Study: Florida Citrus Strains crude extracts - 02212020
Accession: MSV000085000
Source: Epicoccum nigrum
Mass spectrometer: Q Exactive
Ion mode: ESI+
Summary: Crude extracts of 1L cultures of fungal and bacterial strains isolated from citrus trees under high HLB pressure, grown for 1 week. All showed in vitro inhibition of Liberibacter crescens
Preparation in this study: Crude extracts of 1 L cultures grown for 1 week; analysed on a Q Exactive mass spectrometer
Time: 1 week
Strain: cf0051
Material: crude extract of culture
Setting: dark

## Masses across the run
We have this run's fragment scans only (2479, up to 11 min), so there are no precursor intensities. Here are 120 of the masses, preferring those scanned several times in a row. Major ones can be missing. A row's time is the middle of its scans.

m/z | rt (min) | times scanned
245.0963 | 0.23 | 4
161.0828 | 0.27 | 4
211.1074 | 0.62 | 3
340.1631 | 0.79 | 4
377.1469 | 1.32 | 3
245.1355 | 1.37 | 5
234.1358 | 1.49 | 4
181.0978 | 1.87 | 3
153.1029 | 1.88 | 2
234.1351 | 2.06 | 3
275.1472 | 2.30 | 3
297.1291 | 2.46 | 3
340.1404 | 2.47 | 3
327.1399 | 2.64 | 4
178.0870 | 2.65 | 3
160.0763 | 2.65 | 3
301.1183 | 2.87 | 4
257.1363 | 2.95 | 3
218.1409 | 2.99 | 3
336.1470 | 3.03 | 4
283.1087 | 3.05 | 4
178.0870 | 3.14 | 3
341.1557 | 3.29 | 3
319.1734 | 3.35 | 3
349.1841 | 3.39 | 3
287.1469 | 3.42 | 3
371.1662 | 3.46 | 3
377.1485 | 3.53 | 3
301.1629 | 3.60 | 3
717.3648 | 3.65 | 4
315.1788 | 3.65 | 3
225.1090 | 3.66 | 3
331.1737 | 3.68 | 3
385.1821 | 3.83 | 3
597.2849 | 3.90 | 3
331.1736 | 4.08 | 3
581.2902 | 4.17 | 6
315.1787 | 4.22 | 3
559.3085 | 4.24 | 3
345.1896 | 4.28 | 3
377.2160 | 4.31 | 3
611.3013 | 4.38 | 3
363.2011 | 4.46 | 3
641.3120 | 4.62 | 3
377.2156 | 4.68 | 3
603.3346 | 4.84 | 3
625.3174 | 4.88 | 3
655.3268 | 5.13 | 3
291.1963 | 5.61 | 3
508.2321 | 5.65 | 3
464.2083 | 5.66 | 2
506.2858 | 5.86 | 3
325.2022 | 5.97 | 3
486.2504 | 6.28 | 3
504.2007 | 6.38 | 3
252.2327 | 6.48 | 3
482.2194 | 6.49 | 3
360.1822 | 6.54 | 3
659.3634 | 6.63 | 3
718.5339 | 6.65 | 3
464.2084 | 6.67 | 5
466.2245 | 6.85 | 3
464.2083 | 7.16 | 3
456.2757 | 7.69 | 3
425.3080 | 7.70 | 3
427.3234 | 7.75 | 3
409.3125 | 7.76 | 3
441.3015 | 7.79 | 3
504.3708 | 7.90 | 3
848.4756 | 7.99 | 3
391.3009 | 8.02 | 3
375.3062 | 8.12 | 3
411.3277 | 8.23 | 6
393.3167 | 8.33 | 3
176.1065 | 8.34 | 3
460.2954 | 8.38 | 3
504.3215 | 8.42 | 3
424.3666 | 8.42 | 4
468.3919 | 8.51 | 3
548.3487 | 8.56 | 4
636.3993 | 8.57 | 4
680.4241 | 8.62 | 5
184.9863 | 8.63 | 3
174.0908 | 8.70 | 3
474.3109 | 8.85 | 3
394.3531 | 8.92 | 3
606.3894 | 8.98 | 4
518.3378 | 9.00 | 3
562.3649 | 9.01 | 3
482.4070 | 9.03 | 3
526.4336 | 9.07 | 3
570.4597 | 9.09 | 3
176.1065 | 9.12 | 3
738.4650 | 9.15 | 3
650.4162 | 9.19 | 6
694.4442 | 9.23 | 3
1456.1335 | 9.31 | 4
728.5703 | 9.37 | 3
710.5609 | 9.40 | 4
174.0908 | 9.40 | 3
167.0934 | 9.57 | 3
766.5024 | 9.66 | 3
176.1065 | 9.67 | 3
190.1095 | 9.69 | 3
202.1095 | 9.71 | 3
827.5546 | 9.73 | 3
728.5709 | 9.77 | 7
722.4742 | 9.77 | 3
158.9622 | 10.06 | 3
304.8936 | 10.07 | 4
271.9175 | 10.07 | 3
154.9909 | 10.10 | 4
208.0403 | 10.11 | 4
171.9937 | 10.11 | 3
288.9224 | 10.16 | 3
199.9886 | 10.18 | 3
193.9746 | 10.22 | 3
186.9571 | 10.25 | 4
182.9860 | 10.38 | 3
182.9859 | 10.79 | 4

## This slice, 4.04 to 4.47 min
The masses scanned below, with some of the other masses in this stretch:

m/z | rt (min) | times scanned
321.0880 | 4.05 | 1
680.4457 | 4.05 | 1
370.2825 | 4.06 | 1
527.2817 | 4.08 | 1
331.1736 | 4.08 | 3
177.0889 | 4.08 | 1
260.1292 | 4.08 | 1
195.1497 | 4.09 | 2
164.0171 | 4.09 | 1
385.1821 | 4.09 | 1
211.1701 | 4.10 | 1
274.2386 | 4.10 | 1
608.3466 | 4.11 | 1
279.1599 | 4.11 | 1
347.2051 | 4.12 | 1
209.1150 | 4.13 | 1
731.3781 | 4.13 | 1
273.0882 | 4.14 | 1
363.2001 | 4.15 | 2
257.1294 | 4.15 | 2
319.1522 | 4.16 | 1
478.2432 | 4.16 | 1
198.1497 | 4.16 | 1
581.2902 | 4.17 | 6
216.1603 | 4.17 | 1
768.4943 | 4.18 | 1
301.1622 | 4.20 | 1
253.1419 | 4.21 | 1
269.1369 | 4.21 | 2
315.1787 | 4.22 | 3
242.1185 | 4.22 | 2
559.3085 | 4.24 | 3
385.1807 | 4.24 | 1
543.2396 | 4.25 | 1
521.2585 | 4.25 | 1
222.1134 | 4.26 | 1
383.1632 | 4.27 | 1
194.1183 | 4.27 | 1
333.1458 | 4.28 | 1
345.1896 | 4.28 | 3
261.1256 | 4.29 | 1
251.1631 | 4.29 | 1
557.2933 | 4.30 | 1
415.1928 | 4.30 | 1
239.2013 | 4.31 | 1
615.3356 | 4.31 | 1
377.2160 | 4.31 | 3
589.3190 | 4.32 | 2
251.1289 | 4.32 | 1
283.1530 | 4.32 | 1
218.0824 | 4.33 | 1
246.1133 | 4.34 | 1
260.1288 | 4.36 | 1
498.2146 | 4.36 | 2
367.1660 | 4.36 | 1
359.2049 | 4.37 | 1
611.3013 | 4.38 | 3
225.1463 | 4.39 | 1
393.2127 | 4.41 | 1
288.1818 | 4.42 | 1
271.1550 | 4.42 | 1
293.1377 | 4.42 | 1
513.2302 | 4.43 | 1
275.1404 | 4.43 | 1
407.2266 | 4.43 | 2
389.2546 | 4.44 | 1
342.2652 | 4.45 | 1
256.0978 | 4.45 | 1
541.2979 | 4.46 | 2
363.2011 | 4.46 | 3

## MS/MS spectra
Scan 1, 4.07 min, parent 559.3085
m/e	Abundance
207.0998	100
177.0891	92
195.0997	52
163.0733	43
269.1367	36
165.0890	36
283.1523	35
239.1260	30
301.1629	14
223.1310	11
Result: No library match. No formula scored well.

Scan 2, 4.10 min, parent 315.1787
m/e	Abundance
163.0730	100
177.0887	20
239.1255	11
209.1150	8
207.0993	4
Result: The ion is C12H23N6O4+. Another ion of the same compound would help confirm this.
Peaks: 239.1255 C9H15N6O2+ (loss of C3H8O2); 209.1150 C8H13N6O+; 177.0887 C6H13N2O4+

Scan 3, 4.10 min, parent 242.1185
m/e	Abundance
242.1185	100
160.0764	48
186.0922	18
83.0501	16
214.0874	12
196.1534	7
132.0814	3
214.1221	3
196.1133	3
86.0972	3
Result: The ion is C15H16NO2+.
Peaks: 242.1185 C15H16NO2+ (precursor); 214.0874 C13H12NO2+ (loss of C2H4); 196.1133 C14H14N+ (loss of CH2O2); 186.0922 C12H12NO+ (loss of C3H4O); 160.0764 C10H10NO+ (loss of C5H6O); 132.0814 C9H10N+; 83.0501 C5H7O+

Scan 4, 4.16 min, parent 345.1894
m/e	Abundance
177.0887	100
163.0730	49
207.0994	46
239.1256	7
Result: The ion is C13H25N6O5+. Another ion of the same compound would help confirm this.
Peaks: 239.1256 C9H15N6O2+; 207.0994 C7H15N2O5+

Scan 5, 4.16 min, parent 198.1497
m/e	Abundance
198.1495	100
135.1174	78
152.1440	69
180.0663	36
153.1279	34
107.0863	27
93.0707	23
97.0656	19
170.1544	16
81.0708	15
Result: The ion is C11H20NO2+.
Ranked candidates for C11H19NO2 [M+H]+: azacyclododecane-2,12-dione, O=C1CCCCCCCCCC(=O)N1: 11%; not listed: 89%
Peaks: 198.1495 C11H20NO2+ (precursor); 170.1544 C10H20NO+ (loss of CO); 153.1279 C10H17O+ (loss of CH3NO); 152.1440 C10H18N+ (loss of CH2O2); 135.1174 C10H15+ (loss of CH5NO2); 107.0863 C8H11+ (loss of C3H9NO2); 97.0656 C6H9O+; 93.0707 C7H9+; 81.0708 C6H9+

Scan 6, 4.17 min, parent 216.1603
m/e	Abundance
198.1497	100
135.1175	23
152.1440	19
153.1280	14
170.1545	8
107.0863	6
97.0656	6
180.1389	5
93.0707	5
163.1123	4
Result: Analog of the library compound (CCCC(C)CC(CN)CC(=O)O); mass difference +27.9949, +CO. So [M+H]+ of C11H21NO3. The link is tentative.
Peaks: 198.1497 C11H20NO2+ (loss of H2O); 180.1389 C11H18NO+ (loss of 2 H2O); 170.1545 C10H20NO+ (loss of CH2O2); 163.1123 C11H15O+ (loss of 2 H2O + NH3); 153.1280 C10H17O+ (loss of CH5NO2); 152.1440 C10H18N+ (loss of CH2O2 + H2O); 135.1175 C10H15+; 107.0863 C8H11+; 97.0656 C6H9O+; 93.0707 C7H9+

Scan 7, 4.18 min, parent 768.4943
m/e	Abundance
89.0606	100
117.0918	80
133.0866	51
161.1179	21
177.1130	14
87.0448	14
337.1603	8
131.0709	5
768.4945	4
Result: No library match. No formula scored well. Small ions: 161.1179 C8H17O3+, 133.0866 C6H13O3+, 117.0918 C6H13O2+, 89.0606 C4H9O2+, 87.0448 C4H7O2+.

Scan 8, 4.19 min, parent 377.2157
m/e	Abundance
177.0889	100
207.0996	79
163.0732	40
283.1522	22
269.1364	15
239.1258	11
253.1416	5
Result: [M+H]+ of C14H28N6O6; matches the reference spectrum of COCN(CO)c1nc(N(COC)COC)nc(N(COC)COC)n1. No standard was run, so an isomer is possible.
Peaks: 283.1522 C11H19N6O3+; 253.1416 C9H21N2O6+; 239.1258 C8H19N2O6+

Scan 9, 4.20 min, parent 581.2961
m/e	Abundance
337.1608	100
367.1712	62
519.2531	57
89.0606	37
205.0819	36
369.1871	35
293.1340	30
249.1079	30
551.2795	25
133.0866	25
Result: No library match. No formula scored well. Small ions: 133.0866 C6H13O3+, 89.0606 C4H9O2+.

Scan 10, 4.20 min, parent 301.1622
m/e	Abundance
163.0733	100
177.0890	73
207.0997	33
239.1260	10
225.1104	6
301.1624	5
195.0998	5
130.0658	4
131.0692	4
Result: Likely formula C11H20N6O4 ([M+H]+, ion C11H21N6O4+).
Ranked candidates: COCNc1nc(N(CO)COC)nc(N(CO)COC)n1 as [M+H-H2O]+: 18%; COCNc1nc(NC(C)=O)nc(N(COC)COC)n1 as [M+H]+: 7%; COCN(CO)c1nc(NCO)nc(N(COC)COC)n1 as [M+H-H2O]+: 6%; COCNc1nc(N(C)COC)nc(N(C=O)COC)n1 as [M+H]+: 4%; not listed: 65%
Peaks: 301.1624 C11H21N6O4+ (precursor); 239.1260 C9H15N6O2+ (loss of C2H6O2); 225.1104 C8H13N6O2+ (loss of C3H8O2); 207.0997 C8H11N6O+; 195.0998 C7H11N6O+; 163.0733 C6H7N6+

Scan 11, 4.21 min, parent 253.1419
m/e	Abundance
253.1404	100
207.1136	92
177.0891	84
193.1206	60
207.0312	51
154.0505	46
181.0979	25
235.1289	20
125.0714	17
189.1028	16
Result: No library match. No formula scored well. Neutral losses: C2H4O2 to 193.1206.

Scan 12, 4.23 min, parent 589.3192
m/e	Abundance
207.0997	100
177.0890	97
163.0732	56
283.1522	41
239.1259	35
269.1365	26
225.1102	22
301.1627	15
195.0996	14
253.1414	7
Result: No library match. Formula candidates: C31H50NaO7S+, score 0.10.

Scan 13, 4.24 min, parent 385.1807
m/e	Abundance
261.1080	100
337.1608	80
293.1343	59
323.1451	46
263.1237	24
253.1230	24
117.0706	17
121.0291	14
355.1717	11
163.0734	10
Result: Tentative composition C13H26N6NaO6+.
Peaks: 355.1717 C12H24N6NaO5+ (loss of CH2O); 337.1608 C12H22N6NaO4+ (loss of CH4O2); 323.1451 C11H20N6NaO4+ (loss of C2H6O2); 293.1343 C10H18N6NaO3+ (loss of C3H8O3); 121.0291 C7H5O2+; 117.0706 C9H9+

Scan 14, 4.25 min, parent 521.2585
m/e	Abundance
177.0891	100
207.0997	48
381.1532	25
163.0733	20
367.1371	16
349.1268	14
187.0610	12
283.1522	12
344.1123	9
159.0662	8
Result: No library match. No formula scored well. Small ions: 159.0662 C7H11O4+.

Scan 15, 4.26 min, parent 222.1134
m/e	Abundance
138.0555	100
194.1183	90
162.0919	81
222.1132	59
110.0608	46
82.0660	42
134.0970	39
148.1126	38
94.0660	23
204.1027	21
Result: Likely formula C12H15NO3 ([M+H]+, ion C12H16NO3+).
Ranked candidates for C12H15NO3 [M+H]+: CCC(C)C1C(=O)OCc2ccc(C=O)n21: 42%; Cc1ccc(C=O)n1C1C(=O)OC(C)C1C (in silico): 3%; not listed: 55%
Peaks: 222.1132 C12H16NO3+ (precursor); 204.1027 C12H14NO2+ (loss of H2O); 194.1183 C11H16NO2+ (loss of CO); 162.0919 C10H12NO+ (loss of C2H4O2); 148.1126 C10H14N+ (loss of C2H2O3); 138.0555 C7H8NO2+ (loss of C5H8O); 134.0970 C9H12N+ (loss of C3H4O3); 110.0608 C6H8NO+; 94.0660 C6H8N+; 82.0660 C5H8N+

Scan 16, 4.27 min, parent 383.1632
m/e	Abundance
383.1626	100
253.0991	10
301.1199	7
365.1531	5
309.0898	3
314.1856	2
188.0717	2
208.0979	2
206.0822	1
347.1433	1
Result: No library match. No formula scored well. Neutral losses: H2O to 365.1531.

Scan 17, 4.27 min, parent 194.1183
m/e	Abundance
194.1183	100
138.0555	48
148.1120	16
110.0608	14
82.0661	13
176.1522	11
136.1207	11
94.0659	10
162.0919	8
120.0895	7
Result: The ion is C11H16NO2+. Possibly formed in the source.
Peaks: 194.1183 C11H16NO2+ (precursor); 162.0919 C10H12NO+ (loss of CH4O); 148.1120 C10H14N+ (loss of CH2O2); 138.0555 C7H8NO2+ (loss of C4H8); 110.0608 C6H8NO+ (loss of C5H8O); 94.0659 C6H8N+; 82.0661 C5H8N+

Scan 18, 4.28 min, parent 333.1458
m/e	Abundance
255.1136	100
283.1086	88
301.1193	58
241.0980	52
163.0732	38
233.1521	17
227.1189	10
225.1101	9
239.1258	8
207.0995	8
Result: Likely formula C17H20N2O5 ([M+H]+, ion C17H21N2O5+).
Peaks: 301.1193 C16H17N2O4+ (loss of CH4O); 283.1086 C16H15N2O3+; 255.1136 C15H15N2O2+ (loss of C2H6O3); 241.0980 C14H13N2O2+ (loss of C3H8O3); 227.1189 C14H15N2O+; 207.0995 C7H15N2O5+; 163.0732 C5H11N2O4+

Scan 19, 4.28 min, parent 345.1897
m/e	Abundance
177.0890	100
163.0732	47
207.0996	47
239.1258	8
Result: The ion is C13H25N6O5+. Another ion of the same compound would help confirm this.
Peaks: 239.1258 C9H15N6O2+; 207.0996 C7H15N2O5+

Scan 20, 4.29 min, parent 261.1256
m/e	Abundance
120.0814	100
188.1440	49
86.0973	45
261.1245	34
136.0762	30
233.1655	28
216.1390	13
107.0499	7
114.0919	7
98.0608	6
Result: Tentatively cyclo(tyrosyl-prolyl), O=C1NC(Cc2ccc(O)cc2)C(=O)N2CCCC12 or a related isomer (C14H16N2O3, [M+H]+).
Peaks: 261.1245 C14H17N2O3+ (precursor); 136.0762 C8H10NO+; 120.0814 C8H10N+; 114.0919 C6H12NO+; 107.0499 C7H7O+; 98.0608 C5H8NO+; 86.0973 C5H12N+

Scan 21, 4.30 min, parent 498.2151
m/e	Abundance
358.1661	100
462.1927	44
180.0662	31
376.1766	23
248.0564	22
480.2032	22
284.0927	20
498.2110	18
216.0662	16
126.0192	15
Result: The ion is C27H32NO8+.
Peaks: 498.2110 C27H32NO8+ (precursor); 480.2032 C27H30NO7+ (loss of H2O); 462.1927 C27H28NO6+ (loss of 2 H2O); 376.1766 C20H26NO6+; 358.1661 C20H24NO5+; 284.0927 C16H14NO4+; 248.0564 C12H10NO5+; 216.0662 C12H10NO3+; 180.0662 C9H10NO3+; 126.0192 C5H4NO3+

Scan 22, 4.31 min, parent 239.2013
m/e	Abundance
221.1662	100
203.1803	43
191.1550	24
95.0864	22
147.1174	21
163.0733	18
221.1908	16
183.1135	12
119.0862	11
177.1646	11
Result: The ion is C15H27O2+.

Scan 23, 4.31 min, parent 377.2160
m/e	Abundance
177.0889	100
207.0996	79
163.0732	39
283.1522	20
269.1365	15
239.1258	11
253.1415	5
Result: [M+H]+ of C14H28N6O6; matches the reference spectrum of COCN(CO)c1nc(N(COC)COC)nc(N(COC)COC)n1.
Peaks: 283.1522 C11H19N6O3+; 253.1415 C9H21N2O6+; 239.1258 C8H19N2O6+

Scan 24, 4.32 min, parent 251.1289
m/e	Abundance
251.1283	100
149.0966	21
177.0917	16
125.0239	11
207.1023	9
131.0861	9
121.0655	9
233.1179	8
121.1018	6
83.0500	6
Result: Likely formula C14H18O4 ([M+H]+, ion C14H19O4+).
Peaks: 251.1283 C14H19O4+ (precursor); 233.1179 C14H17O3+ (loss of H2O); 207.1023 C12H15O3+ (loss of C2H4O); 177.0917 C11H13O2+ (loss of C3H6O2); 149.0966 C10H13O+; 131.0861 C10H11+; 125.0239 C6H5O3+; 121.1018 C9H13+; 121.0655 C8H9O+; 83.0500 C5H7O+

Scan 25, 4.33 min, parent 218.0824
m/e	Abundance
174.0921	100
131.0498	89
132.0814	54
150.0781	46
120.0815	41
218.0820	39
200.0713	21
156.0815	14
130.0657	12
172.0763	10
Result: The ion is C12H12NO3+.
Peaks: 218.0820 C12H12NO3+ (precursor); 200.0713 C12H10NO2+ (loss of H2O); 174.0921 C11H12NO+ (loss of CO2); 172.0763 C11H10NO+ (loss of CH2O2); 156.0815 C11H10N+ (loss of CH2O3); 132.0814 C9H10N+ (loss of C3H2O3); 131.0498 C9H7O+ (loss of C3H5NO2); 130.0657 C9H8N+ (loss of C3H4O3); 120.0815 C8H10N+ (loss of C4H2O3)

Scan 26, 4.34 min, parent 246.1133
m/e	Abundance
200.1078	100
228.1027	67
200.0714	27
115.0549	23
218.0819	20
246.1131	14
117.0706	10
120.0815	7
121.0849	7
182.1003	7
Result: The ion is C14H16NO3+.
Peaks: 246.1131 C14H16NO3+ (precursor); 228.1027 C14H14NO2+ (loss of H2O); 218.0819 C12H12NO3+ (loss of C2H4); 200.1078 C13H14NO+ (loss of CH2O2); 200.0714 C12H10NO2+ (loss of C2H6O); 120.0815 C8H10N+; 117.0706 C9H9+; 115.0549 C9H7+

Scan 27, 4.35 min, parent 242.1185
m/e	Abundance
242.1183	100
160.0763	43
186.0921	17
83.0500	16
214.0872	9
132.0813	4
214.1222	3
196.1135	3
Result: The ion is C15H16NO2+.
Peaks: 242.1183 C15H16NO2+ (precursor); 214.0872 C13H12NO2+ (loss of C2H4); 196.1135 C14H14N+ (loss of CH2O2); 186.0921 C12H12NO+ (loss of C3H4O); 160.0763 C10H10NO+ (loss of C5H6O); 132.0813 C9H10N+; 83.0500 C5H7O+

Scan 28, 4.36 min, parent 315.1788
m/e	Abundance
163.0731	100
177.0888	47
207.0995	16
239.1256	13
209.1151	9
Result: The ion is C12H23N6O4+. Another ion of the same compound would help confirm this.
Peaks: 239.1256 C9H15N6O2+ (loss of C3H8O2); 209.1151 C8H13N6O+; 177.0888 C6H13N2O4+

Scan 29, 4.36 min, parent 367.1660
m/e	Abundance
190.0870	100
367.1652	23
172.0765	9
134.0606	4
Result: The ion is C21H23N2O4+.
Peaks: 367.1652 C21H23N2O4+ (precursor); 190.0870 C11H12NO2+; 172.0765 C11H10NO+; 134.0606 C8H8NO+

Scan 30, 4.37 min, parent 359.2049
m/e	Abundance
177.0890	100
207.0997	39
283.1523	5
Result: The ion is C14H27N6O5+. Likely class: Organonitrogen compounds.
Peaks: 283.1523 C11H19N6O3+ (loss of C3H8O2); 207.0997 C7H15N2O5+; 177.0890 C7H9N6+

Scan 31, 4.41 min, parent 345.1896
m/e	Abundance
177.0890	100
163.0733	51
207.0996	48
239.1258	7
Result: The ion is C13H25N6O5+. Another ion of the same compound would help confirm this.
Peaks: 239.1258 C9H15N6O2+; 207.0996 C7H15N2O5+; 177.0890 C7H9N6+; 163.0733 C6H7N6+

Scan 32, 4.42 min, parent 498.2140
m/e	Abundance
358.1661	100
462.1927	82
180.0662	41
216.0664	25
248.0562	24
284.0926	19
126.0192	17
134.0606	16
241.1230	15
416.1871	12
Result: The ion is C27H32NO8+.
Peaks: 462.1927 C27H28NO6+ (loss of 2 H2O); 416.1871 C26H26NO4+; 358.1661 C20H24NO5+; 284.0926 C16H14NO4+; 248.0562 C12H10NO5+; 241.1230 C16H17O2+; 216.0664 C12H10NO3+; 180.0662 C9H10NO3+; 134.0606 C8H8NO+; 126.0192 C5H4NO3+

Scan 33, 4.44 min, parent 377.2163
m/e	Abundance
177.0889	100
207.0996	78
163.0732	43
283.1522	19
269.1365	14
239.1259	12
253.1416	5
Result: C14H28N6O6, [M+H]+, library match (level 2). SMILES COCN(COC)c1nc(N(CO)COC)nc(N(COC)COC)n1.
Peaks: 283.1522 C11H19N6O3+; 253.1416 C9H21N2O6+; 239.1259 C8H19N2O6+

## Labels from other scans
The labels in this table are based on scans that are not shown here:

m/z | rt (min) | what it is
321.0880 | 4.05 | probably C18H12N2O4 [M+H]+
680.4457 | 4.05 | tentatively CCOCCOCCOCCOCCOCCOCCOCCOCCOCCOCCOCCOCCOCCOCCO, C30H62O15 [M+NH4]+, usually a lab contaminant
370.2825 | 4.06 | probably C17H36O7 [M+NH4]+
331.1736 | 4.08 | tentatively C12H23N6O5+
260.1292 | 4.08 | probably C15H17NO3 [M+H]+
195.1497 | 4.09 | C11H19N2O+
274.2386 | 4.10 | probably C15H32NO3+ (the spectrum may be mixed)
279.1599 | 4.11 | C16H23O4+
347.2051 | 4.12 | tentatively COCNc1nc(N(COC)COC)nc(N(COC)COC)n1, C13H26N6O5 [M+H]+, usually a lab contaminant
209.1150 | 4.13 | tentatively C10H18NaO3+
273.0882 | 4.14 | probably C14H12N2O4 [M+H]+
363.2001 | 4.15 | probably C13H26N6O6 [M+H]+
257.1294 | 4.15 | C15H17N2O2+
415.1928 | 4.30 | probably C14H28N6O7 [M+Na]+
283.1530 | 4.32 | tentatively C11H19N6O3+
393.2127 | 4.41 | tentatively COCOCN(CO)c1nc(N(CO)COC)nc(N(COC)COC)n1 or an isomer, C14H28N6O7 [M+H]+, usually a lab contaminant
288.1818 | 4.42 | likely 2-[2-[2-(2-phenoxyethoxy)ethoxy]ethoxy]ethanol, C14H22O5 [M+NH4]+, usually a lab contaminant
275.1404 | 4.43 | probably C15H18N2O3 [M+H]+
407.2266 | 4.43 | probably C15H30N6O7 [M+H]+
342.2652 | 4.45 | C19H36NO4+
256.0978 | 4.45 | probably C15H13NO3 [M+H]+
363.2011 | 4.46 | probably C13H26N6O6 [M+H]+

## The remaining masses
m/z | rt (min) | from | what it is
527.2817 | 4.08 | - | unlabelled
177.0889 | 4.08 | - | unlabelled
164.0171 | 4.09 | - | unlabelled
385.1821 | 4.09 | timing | probably [M+Na]+ of the molecule that gives 363.2001 (C13H26N6O6)
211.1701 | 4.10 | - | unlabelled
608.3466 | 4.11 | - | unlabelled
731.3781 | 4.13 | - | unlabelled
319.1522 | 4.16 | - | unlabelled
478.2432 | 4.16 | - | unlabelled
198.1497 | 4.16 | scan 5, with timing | probably [M+H-H2O]+ of the molecule that gives 216.1603 (C11H21NO3)
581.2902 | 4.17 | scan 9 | unlabelled
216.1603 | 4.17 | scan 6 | probably C11H21NO3 [M+H]+
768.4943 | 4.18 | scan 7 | unlabelled
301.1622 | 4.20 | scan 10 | probably C11H20N6O4 [M+H]+
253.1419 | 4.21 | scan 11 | unlabelled
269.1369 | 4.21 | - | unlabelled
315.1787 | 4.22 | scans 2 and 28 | probably C12H23N6O4+
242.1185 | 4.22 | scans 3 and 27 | C15H16NO2+
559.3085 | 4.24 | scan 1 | unlabelled
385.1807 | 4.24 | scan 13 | tentatively C13H26N6NaO6+
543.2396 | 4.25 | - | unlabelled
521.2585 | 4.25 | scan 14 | unlabelled
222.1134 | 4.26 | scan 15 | probably C12H15NO3 [M+H]+
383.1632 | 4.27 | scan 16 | unlabelled
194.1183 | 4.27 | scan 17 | C11H16NO2+
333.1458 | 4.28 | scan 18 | probably C17H20N2O5 [M+H]+
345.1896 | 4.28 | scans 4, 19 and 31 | probably C13H25N6O5+
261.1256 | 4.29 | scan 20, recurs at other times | tentatively cyclo(tyrosyl-prolyl) or an isomer, C14H16N2O3 [M+H]+ (perhaps background, or a peak's tail)
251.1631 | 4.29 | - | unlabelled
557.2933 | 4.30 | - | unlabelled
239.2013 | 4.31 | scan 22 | probably C15H27O2+
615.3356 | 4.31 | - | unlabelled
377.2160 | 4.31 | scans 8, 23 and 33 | putatively COCN(CO)c1nc(N(COC)COC)nc(N(COC)COC)n1, C14H28N6O6 [M+H]+, usually a lab contaminant
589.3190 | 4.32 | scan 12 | unlabelled
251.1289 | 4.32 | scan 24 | probably C14H18O4 [M+H]+
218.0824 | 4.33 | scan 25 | C12H12NO3+
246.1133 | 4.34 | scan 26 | C14H16NO3+
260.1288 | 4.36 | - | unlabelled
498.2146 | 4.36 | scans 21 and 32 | C27H32NO8+
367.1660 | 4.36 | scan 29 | C21H23N2O4+
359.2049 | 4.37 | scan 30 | C14H27N6O5+
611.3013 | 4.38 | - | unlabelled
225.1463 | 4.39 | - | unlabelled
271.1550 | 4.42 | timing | probably [M+H]+ of the molecule that gives 288.1818 (C14H22O5), usually a lab contaminant
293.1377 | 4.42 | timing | probably [M+Na]+ of the molecule that gives 288.1818 (C14H22O5), usually a lab contaminant
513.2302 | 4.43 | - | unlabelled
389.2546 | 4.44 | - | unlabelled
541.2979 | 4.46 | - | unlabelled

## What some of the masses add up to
- At 4.15 min, 2 masses probably come from one molecule, C13H26N6O6: 363.2001 [M+H]+ and 385.1821 [M+Na]+.
- At 4.17 min, 2 masses probably come from one molecule, C11H21NO3: 216.1603 [M+H]+ and 198.1497 [M+H-H2O]+.
- At 4.42 min, 3 masses probably come from one molecule, likely 2-[2-[2-(2-phenoxyethoxy)ethoxy]ethoxy]ethanol (C14H22O5), usually a lab contaminant: 288.1818 [M+NH4]+, 271.1550 [M+H]+ and 293.1377 [M+Na]+.